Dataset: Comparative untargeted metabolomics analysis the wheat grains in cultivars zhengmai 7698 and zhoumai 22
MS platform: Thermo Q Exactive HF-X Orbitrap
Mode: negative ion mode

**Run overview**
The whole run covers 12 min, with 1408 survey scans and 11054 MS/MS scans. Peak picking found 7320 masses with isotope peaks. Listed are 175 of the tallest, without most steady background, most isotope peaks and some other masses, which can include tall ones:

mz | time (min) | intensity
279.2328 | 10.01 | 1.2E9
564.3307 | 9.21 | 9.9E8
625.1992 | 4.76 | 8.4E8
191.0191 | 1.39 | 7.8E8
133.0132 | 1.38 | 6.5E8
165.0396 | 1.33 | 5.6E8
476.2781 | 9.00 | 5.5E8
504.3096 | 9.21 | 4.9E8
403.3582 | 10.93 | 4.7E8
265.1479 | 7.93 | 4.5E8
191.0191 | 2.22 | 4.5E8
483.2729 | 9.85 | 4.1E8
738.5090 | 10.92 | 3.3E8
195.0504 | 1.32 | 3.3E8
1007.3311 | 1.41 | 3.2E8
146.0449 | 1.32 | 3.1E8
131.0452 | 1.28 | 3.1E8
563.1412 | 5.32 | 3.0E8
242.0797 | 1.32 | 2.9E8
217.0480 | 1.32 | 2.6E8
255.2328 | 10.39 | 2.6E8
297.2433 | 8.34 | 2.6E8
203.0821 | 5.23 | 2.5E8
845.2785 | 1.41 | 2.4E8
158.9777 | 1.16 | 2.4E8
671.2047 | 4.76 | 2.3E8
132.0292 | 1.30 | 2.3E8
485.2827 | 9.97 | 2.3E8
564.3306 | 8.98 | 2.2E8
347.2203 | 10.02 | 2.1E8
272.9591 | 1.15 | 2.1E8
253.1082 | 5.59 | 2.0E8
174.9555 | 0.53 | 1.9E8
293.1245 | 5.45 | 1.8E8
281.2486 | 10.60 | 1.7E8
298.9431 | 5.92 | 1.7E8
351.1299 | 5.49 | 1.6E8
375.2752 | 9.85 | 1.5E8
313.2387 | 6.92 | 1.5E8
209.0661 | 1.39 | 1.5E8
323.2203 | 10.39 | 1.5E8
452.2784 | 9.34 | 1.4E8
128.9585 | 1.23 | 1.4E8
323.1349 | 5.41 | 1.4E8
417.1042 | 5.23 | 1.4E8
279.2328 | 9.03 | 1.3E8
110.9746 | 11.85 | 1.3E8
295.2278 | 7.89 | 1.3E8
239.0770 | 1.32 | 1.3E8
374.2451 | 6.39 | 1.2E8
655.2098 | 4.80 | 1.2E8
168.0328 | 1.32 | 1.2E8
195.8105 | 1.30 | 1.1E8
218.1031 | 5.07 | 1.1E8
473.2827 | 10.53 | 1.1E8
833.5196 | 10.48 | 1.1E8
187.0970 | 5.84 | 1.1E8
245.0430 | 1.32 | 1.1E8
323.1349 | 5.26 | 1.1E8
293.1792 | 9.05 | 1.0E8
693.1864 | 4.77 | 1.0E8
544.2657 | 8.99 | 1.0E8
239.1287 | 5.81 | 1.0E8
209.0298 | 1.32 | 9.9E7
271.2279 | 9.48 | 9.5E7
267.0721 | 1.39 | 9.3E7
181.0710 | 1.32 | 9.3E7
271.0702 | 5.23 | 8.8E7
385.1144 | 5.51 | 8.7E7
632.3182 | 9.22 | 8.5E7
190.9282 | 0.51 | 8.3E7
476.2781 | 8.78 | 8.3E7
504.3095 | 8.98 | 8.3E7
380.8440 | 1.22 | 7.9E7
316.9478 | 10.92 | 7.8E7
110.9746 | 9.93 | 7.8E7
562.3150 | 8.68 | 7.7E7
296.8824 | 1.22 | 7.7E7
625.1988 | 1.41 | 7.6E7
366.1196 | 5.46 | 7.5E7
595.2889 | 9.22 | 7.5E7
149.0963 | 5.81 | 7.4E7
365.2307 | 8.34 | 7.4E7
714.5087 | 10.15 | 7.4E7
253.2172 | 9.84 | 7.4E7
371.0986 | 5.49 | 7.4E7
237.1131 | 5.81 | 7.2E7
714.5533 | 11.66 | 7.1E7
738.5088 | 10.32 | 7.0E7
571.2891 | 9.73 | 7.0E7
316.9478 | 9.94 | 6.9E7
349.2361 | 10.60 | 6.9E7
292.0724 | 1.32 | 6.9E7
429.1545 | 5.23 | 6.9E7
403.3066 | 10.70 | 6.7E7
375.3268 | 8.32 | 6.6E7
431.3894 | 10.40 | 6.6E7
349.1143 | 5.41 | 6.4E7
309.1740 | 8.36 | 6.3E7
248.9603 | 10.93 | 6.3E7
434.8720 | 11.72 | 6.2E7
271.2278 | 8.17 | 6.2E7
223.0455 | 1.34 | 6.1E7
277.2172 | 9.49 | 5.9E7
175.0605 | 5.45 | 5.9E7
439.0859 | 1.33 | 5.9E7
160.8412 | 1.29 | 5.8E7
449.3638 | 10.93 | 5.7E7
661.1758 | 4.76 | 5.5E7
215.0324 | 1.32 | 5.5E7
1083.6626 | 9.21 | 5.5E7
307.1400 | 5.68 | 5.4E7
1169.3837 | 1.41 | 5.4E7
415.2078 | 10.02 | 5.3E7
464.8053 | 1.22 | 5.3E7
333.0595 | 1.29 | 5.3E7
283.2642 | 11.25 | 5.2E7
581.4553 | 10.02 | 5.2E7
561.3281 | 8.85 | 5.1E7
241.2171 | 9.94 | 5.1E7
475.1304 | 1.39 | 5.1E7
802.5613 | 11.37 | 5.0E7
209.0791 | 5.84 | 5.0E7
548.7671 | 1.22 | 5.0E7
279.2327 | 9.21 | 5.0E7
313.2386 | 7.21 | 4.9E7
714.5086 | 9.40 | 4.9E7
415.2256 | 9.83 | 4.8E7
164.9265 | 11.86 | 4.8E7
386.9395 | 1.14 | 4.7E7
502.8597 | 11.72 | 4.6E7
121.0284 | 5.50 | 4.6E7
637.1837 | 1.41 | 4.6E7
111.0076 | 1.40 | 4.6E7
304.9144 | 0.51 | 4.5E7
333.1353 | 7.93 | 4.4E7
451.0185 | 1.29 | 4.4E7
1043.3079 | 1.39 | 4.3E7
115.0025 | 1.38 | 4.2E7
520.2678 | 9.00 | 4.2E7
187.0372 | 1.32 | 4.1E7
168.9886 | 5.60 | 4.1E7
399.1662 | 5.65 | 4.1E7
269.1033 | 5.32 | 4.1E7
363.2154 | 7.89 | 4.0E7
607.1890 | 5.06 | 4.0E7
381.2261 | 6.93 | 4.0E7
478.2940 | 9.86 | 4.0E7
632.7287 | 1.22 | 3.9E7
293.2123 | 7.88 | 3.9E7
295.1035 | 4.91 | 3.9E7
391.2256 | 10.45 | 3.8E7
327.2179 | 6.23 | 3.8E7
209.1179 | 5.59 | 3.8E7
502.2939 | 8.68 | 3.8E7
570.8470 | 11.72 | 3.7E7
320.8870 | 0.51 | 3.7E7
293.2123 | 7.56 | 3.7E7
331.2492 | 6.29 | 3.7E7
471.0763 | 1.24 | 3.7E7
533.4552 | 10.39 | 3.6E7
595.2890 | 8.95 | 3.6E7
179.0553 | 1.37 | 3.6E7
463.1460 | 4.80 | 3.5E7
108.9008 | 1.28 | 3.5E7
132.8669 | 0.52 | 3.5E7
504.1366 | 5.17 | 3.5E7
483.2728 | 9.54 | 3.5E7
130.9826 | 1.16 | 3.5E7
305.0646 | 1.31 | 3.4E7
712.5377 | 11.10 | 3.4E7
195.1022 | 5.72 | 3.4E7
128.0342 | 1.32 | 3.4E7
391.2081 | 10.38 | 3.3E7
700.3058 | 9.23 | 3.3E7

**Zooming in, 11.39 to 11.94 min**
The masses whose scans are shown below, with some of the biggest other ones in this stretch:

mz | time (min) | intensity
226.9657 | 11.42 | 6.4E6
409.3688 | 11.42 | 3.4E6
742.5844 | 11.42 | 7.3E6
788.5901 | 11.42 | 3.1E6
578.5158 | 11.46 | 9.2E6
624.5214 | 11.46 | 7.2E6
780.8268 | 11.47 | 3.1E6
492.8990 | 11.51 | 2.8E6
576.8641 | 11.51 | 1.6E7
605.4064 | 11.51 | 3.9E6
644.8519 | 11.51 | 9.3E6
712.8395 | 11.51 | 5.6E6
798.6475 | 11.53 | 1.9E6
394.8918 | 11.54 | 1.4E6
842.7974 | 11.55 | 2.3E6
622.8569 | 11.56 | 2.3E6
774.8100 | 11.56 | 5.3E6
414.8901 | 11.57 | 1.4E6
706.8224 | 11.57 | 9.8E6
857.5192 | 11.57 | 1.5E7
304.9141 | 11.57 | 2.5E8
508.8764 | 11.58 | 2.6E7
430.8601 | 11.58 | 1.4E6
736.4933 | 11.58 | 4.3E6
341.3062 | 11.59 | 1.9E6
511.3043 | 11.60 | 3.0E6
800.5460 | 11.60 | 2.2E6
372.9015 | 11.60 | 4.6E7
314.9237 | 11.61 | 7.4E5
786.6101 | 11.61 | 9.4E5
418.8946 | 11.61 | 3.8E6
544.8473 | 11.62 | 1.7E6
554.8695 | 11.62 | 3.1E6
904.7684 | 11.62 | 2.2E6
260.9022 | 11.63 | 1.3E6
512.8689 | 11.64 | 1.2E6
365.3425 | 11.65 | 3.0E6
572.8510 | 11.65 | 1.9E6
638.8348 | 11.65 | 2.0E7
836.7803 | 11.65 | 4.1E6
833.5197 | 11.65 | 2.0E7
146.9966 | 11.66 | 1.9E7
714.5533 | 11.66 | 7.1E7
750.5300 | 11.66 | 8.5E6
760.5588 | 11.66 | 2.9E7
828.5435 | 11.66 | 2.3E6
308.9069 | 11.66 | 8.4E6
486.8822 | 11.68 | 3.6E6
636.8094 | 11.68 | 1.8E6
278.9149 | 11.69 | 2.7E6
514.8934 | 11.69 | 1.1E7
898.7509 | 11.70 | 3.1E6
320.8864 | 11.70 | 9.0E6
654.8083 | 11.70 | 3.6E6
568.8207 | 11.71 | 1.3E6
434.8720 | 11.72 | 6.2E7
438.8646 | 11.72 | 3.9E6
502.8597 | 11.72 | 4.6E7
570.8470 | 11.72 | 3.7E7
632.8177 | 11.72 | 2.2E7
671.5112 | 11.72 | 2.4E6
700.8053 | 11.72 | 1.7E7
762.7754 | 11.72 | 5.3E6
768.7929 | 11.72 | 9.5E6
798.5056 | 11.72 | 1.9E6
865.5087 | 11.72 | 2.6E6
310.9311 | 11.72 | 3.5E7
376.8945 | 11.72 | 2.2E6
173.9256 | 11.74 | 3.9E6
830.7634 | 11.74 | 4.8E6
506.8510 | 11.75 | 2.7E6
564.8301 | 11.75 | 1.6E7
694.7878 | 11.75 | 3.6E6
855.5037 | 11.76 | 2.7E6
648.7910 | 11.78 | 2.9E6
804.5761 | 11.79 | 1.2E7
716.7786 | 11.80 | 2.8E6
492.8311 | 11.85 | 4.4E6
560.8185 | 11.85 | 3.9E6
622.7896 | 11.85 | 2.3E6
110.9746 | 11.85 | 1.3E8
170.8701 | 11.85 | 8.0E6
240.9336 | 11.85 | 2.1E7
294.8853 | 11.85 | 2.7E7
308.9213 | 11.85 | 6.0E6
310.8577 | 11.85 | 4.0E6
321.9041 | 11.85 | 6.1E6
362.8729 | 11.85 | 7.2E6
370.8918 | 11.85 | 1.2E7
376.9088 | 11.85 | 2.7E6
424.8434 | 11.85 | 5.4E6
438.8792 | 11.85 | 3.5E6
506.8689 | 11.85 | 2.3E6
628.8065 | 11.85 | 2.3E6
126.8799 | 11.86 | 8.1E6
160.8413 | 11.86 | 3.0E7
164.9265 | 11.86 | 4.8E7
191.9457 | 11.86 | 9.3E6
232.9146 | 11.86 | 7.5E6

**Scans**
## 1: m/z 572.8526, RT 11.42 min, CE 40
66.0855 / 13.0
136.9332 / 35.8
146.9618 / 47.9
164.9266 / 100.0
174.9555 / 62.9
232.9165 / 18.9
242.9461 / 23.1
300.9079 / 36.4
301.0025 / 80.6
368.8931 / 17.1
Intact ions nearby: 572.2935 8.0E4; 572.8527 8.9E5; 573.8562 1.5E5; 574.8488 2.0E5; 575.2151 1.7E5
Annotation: Reads as inorganic or metal-containing ion. A better scan would help confirm this.

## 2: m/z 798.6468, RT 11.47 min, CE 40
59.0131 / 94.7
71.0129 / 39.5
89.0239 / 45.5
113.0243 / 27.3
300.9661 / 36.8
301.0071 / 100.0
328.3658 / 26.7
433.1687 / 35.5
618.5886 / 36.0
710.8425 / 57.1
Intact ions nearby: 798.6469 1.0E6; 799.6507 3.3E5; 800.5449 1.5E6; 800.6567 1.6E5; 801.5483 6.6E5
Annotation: Ion formula probably C46H88NO9-.

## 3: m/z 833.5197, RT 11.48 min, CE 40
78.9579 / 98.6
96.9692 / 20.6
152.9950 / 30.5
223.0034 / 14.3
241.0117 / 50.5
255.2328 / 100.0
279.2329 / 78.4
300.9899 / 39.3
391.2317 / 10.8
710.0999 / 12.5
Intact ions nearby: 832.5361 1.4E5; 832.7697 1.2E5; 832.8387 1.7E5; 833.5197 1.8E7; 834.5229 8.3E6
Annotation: PI 16:0_18:2, C43H79O13P, [M-H]-; phosphatidylinositol by its class-specific fragments.
Peak assignments: 391.2317 C19H35O8-; 152.9950 C3H6O5P-; 96.9692 H2O4P-; 78.9579 O3P-

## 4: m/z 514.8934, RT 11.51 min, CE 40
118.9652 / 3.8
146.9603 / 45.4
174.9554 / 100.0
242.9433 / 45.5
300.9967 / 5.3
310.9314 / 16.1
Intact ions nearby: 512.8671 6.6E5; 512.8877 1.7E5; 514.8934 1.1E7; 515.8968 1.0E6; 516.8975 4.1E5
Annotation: Reads as inorganic or metal-containing ion. A better scan would help confirm this.

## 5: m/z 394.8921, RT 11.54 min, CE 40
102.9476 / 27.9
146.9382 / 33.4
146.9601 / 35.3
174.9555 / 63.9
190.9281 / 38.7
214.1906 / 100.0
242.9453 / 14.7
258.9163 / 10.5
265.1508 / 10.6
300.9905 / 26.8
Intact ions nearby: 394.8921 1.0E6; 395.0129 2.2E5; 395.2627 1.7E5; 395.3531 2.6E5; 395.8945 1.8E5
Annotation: Reads as inorganic or metal-containing ion.

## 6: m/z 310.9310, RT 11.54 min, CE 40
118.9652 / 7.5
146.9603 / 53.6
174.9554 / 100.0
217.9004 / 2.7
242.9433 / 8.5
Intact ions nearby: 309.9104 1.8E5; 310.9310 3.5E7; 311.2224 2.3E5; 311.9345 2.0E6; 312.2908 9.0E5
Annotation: Reads as inorganic or metal-containing ion.

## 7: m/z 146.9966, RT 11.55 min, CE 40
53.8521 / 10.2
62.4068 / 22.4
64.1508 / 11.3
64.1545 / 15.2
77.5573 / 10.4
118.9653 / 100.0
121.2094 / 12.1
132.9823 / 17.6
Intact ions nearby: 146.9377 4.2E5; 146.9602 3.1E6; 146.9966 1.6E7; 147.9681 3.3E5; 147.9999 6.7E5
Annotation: Ion formula probably C4H4ClN2O2-.
Peak assignments: 118.9653 C2ClN2O2- loss of C2H4

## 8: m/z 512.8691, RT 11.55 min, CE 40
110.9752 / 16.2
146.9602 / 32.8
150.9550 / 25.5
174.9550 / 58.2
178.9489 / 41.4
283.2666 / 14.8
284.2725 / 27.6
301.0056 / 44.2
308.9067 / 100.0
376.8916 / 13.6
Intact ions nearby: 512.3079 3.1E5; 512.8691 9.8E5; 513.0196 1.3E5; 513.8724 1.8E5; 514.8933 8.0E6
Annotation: Reads as inorganic or metal-containing ion.

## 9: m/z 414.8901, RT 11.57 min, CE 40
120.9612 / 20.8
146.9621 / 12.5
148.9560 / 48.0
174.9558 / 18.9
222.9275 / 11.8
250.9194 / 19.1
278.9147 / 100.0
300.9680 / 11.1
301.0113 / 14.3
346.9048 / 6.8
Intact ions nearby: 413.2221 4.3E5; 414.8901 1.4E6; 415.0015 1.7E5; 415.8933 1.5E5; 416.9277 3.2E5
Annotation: Reads as inorganic or metal-containing ion.

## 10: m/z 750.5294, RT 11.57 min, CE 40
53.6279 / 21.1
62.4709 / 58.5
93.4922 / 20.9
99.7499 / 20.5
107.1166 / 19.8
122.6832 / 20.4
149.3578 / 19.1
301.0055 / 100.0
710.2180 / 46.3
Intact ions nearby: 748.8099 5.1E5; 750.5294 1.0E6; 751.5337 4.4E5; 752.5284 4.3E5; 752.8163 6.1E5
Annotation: Ion C39H77NO10P-, likely [M+CH3COO]- of C37H74NO8P; structure open. Some main peaks are unassigned, so the spectrum may be mixed.

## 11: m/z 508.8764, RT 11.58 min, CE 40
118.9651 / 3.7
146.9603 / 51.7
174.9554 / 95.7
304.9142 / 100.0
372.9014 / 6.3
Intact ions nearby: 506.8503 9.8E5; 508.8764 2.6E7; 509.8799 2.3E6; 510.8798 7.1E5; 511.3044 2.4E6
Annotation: Reads as inorganic or metal-containing ion.

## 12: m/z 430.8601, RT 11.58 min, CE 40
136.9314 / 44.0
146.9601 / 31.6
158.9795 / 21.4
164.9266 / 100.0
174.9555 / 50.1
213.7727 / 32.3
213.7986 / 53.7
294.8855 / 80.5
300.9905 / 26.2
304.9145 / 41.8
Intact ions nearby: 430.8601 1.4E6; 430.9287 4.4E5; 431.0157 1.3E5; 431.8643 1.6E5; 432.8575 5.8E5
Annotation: Reads as inorganic or metal-containing ion.

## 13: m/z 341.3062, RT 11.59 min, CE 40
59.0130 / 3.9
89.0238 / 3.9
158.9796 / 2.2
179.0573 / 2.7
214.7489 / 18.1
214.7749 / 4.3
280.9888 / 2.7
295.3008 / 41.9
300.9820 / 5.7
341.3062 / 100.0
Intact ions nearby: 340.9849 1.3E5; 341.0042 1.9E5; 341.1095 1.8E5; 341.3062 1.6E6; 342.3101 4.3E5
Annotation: No confident match or formula.

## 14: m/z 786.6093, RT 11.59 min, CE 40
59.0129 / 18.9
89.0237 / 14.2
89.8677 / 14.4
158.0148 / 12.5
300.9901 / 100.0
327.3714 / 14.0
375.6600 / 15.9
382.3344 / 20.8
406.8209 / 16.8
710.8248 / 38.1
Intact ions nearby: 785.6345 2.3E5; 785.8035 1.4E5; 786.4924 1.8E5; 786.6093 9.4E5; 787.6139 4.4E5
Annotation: Ion formula probably C44H84NO10-. Some main peaks are unassigned, so the spectrum may be mixed.

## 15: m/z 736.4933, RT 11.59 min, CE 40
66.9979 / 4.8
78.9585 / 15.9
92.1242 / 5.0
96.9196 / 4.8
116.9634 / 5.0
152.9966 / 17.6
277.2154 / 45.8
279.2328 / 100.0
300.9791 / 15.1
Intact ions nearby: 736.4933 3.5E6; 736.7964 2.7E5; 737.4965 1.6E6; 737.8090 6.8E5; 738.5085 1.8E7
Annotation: Ion formula probably C41H71NO8P-. A better scan would help confirm this.

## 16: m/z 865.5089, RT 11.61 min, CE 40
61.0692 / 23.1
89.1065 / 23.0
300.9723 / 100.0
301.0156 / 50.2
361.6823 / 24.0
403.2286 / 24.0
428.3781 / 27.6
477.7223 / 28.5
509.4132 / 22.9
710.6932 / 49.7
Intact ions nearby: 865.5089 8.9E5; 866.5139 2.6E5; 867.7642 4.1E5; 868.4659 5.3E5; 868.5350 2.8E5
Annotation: Ion formula probably C43H78O15P-. Another ion of the same compound would help confirm this.

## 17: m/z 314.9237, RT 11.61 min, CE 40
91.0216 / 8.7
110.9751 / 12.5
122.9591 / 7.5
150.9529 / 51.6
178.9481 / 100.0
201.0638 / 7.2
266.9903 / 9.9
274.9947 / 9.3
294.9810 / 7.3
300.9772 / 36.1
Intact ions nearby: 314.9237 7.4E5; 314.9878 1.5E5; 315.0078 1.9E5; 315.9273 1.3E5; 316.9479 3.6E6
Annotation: Reads as inorganic or metal-containing ion.

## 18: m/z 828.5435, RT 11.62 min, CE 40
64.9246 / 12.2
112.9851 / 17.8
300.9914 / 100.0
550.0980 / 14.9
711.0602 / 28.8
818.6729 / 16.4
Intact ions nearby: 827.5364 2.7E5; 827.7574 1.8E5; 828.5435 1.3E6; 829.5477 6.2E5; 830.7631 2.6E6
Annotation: Ion formula probably C42H77F3NO11-. Another ion of the same compound would help confirm this.

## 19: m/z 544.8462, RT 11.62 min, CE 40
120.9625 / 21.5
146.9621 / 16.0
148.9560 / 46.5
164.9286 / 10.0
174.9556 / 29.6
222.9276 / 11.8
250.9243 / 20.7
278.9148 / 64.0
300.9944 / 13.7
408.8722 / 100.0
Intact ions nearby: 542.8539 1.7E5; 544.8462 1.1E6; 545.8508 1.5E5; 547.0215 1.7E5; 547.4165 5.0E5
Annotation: Reads as inorganic or metal-containing ion.

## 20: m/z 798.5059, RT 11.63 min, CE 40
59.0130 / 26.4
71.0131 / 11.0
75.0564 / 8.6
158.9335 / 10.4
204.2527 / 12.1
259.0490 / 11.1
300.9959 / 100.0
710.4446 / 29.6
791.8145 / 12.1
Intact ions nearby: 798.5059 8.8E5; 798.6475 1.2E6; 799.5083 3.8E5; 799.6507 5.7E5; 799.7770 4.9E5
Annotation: No confident match or formula. The spectrum may be mixed.

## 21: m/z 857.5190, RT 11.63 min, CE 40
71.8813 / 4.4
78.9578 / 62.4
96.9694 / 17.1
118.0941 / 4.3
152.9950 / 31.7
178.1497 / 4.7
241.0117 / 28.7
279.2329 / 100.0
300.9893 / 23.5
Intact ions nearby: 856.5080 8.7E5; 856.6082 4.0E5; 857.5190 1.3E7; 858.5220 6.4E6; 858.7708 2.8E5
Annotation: Fragments are those of a phosphatidylinositol. Mass fits PI 18:2_18:2, C45H79O13P, as [M-H]-.
Peak assignments: 152.9950 C3H6O5P-; 96.9694 H2O4P-; 78.9578 O3P-

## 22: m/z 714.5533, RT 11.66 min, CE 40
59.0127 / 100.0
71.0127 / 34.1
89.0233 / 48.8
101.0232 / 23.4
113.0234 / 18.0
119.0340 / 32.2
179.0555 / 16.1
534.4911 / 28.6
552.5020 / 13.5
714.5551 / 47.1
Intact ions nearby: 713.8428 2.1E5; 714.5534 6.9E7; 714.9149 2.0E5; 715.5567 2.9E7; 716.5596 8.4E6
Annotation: Ion C40H76NO9-, likely [M-H]- of C40H77NO9; structure open.
Peak assignments: 714.5551 C40H76NO9- (precursor); 179.0555 C6H11O6-; 119.0340 C4H7O4-; 113.0234 C5H5O3-; 101.0232 C4H5O3-; 89.0233 C3H5O3-; 71.0127 C3H3O2-; 59.0127 C2H3O2-

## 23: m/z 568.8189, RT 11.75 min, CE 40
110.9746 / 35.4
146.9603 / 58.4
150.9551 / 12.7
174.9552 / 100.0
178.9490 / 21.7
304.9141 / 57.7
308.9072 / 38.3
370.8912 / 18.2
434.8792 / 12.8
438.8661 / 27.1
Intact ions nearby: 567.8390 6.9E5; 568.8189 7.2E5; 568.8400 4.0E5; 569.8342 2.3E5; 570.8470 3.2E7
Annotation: Reads as inorganic or metal-containing ion. The spectrum may be mixed.

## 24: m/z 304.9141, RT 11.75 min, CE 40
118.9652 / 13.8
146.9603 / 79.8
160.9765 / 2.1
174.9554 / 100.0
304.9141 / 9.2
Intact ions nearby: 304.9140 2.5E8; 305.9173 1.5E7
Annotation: Reads as inorganic or metal-containing ion.

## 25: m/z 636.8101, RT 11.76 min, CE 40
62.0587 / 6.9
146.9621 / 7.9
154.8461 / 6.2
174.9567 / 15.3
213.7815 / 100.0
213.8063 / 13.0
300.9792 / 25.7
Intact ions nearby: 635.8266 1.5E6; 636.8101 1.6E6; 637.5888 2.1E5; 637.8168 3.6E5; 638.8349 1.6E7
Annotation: Reads as inorganic or metal-containing ion.

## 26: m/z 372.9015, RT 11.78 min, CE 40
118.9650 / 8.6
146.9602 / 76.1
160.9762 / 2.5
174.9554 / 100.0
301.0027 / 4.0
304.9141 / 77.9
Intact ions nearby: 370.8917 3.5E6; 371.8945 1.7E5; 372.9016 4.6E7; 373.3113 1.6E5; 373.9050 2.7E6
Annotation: Reads as inorganic or metal-containing ion.

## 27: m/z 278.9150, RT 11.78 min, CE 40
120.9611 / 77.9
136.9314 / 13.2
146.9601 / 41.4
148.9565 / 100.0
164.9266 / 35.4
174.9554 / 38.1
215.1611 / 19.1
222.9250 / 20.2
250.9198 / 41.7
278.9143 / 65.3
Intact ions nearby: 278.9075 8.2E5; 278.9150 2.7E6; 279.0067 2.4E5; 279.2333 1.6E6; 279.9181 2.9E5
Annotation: Reads as inorganic or metal-containing ion. The spectrum may be mixed.

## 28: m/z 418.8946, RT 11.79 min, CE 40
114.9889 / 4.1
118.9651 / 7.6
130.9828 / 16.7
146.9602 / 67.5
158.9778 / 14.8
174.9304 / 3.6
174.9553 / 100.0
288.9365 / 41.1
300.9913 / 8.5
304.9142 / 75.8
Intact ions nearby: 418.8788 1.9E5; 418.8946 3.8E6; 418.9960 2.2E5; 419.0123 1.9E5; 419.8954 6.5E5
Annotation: Reads as inorganic or metal-containing ion.

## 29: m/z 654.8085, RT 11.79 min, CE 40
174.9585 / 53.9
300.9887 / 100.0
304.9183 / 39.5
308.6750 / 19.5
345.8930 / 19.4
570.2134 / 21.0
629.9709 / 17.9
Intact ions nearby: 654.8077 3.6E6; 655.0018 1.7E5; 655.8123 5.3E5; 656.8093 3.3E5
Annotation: Reads as inorganic or metal-containing ion.

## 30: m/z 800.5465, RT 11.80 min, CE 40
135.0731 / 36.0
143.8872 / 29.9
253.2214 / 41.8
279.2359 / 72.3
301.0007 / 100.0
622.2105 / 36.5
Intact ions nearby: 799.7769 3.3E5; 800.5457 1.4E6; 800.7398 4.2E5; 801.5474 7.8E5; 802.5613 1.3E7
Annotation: Ion formula probably C43H79NO10P-.

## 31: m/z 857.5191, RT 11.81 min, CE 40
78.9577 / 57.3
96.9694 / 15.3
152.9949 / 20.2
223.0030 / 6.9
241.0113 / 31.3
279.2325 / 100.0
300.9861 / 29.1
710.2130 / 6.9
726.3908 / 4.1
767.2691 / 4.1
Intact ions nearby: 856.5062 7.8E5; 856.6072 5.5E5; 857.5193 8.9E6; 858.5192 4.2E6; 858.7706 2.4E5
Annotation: Lipid: PI 18:2_18:2 (C45H79O13P, [M-H]-).
Peak assignments: 152.9949 C3H6O5P-; 96.9694 H2O4P-; 78.9577 O3P-

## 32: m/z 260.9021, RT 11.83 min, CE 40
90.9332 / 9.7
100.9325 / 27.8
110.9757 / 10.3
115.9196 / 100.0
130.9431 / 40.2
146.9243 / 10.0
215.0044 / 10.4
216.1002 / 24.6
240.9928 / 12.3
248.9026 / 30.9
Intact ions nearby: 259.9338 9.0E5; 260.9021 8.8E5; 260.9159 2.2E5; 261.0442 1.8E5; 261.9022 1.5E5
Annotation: Reads as inorganic or metal-containing ion.

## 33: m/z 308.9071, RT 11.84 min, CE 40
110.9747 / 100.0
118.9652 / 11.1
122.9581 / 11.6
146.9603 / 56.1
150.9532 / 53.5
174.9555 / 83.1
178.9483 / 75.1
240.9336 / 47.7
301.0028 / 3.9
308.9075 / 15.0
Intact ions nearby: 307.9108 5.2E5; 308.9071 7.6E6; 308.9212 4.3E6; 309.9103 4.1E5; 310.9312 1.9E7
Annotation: Reads as inorganic or metal-containing ion.

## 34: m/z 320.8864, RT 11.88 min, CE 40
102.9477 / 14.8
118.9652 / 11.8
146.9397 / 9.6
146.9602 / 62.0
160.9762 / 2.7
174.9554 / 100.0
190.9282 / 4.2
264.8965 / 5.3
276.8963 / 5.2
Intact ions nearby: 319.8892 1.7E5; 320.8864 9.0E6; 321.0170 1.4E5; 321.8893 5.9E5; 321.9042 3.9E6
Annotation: Reads as inorganic or metal-containing ion.

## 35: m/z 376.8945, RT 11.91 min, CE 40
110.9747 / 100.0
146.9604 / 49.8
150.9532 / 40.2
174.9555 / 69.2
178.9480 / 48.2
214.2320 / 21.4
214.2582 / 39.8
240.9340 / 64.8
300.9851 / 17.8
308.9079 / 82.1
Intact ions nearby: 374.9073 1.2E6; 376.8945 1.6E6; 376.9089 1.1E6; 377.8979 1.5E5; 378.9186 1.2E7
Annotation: Reads as inorganic or metal-containing ion.

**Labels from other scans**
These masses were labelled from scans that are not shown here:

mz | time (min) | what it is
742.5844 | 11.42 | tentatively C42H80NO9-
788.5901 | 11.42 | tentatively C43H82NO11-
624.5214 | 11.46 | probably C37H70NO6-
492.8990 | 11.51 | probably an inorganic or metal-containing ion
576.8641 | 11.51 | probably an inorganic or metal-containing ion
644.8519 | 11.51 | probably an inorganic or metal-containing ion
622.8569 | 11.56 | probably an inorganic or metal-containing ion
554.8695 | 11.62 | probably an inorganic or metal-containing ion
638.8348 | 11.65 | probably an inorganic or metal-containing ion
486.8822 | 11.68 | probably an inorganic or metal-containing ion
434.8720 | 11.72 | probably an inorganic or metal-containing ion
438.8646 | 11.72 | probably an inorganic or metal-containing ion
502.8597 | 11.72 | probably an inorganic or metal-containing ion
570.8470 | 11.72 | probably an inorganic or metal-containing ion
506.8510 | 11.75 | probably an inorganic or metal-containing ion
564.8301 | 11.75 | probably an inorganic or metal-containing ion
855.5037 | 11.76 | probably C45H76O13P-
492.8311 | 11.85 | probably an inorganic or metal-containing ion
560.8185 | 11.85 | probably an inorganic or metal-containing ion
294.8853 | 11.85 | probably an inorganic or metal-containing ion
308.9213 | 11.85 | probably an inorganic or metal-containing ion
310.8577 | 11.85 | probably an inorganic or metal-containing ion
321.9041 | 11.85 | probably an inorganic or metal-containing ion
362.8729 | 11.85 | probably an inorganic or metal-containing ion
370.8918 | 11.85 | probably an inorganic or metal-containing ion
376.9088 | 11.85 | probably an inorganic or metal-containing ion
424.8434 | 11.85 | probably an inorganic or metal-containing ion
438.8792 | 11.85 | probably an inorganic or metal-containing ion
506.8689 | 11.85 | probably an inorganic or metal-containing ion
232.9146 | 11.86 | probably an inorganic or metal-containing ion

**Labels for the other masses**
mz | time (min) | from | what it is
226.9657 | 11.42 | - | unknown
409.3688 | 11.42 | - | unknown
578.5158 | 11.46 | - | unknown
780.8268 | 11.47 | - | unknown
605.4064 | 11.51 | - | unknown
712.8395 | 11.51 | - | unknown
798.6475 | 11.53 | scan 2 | tentatively C46H88NO9-
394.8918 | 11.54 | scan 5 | probably an inorganic or metal-containing ion
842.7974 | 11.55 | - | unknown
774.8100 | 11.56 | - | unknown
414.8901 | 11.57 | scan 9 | probably an inorganic or metal-containing ion
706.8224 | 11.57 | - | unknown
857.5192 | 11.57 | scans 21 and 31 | PI 18:2_18:2, C45H79O13P [M-H]-
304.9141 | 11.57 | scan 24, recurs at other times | probably an inorganic or metal-containing ion (perhaps background, or a peak's tail)
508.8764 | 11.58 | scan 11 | probably an inorganic or metal-containing ion
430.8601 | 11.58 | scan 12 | probably an inorganic or metal-containing ion
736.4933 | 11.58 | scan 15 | tentatively C41H71NO8P-
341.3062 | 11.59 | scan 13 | unknown
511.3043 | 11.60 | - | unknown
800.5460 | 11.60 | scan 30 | tentatively C43H79NO10P-
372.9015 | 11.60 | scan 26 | probably an inorganic or metal-containing ion
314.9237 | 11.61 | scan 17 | probably an inorganic or metal-containing ion
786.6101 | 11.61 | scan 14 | tentatively C44H84NO10- (the spectrum may be mixed)
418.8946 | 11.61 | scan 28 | probably an inorganic or metal-containing ion
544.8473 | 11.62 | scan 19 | probably an inorganic or metal-containing ion
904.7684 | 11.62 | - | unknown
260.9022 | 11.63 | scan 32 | probably an inorganic or metal-containing ion
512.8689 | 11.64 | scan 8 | probably an inorganic or metal-containing ion
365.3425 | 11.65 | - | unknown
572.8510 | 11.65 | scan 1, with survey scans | probably an isotope peak of 570.8470
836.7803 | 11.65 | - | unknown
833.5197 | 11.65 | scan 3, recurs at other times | PI 16:0_18:2, C43H79O13P [M-H]- (perhaps background, or a peak's tail)
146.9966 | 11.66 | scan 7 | tentatively C4H4ClN2O2-
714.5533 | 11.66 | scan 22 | probably C40H77NO9 [M-H]-
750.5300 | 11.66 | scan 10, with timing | probably C37H74NO8P [M+CH3COO]- (the spectrum may be mixed), though it may just be [M+Cl]- of the molecule that gives 714.5533 (C40H77NO9)
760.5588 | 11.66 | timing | probably [M+HCOO]- of the molecule that gives 714.5533 (C40H77NO9)
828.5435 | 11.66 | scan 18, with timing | probably [M+CF3COO]- of the molecule that gives 714.5533 (C40H77NO9)
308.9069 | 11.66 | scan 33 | probably an inorganic or metal-containing ion
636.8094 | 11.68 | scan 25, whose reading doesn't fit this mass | unknown
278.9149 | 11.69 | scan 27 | probably an inorganic or metal-containing ion
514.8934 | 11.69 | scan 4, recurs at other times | probably an inorganic or metal-containing ion (perhaps background, or a peak's tail)
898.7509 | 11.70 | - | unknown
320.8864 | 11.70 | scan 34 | probably an inorganic or metal-containing ion
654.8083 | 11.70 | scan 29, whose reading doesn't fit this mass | unknown
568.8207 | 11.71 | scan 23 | probably an inorganic or metal-containing ion
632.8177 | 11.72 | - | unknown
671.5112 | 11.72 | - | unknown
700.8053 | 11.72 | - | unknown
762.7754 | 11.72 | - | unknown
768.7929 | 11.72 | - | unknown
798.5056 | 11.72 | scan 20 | unknown
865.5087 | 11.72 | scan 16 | tentatively C43H78O15P-
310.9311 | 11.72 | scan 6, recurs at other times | probably an inorganic or metal-containing ion (perhaps background, or a peak's tail)
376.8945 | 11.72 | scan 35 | probably an inorganic or metal-containing ion
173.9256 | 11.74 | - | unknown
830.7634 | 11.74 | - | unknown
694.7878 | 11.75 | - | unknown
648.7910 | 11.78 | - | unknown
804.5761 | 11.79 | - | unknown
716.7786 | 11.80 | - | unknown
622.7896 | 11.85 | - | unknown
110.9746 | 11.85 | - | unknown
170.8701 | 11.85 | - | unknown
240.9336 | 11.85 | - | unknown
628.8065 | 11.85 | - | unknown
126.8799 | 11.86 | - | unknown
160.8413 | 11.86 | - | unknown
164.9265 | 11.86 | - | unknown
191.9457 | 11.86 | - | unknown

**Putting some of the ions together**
- At 11.66 min, 3 masses probably come from one molecule, C40H77NO9: 714.5533 [M-H]-, 760.5588 [M+HCOO]- and 828.5435 [M+CF3COO]-.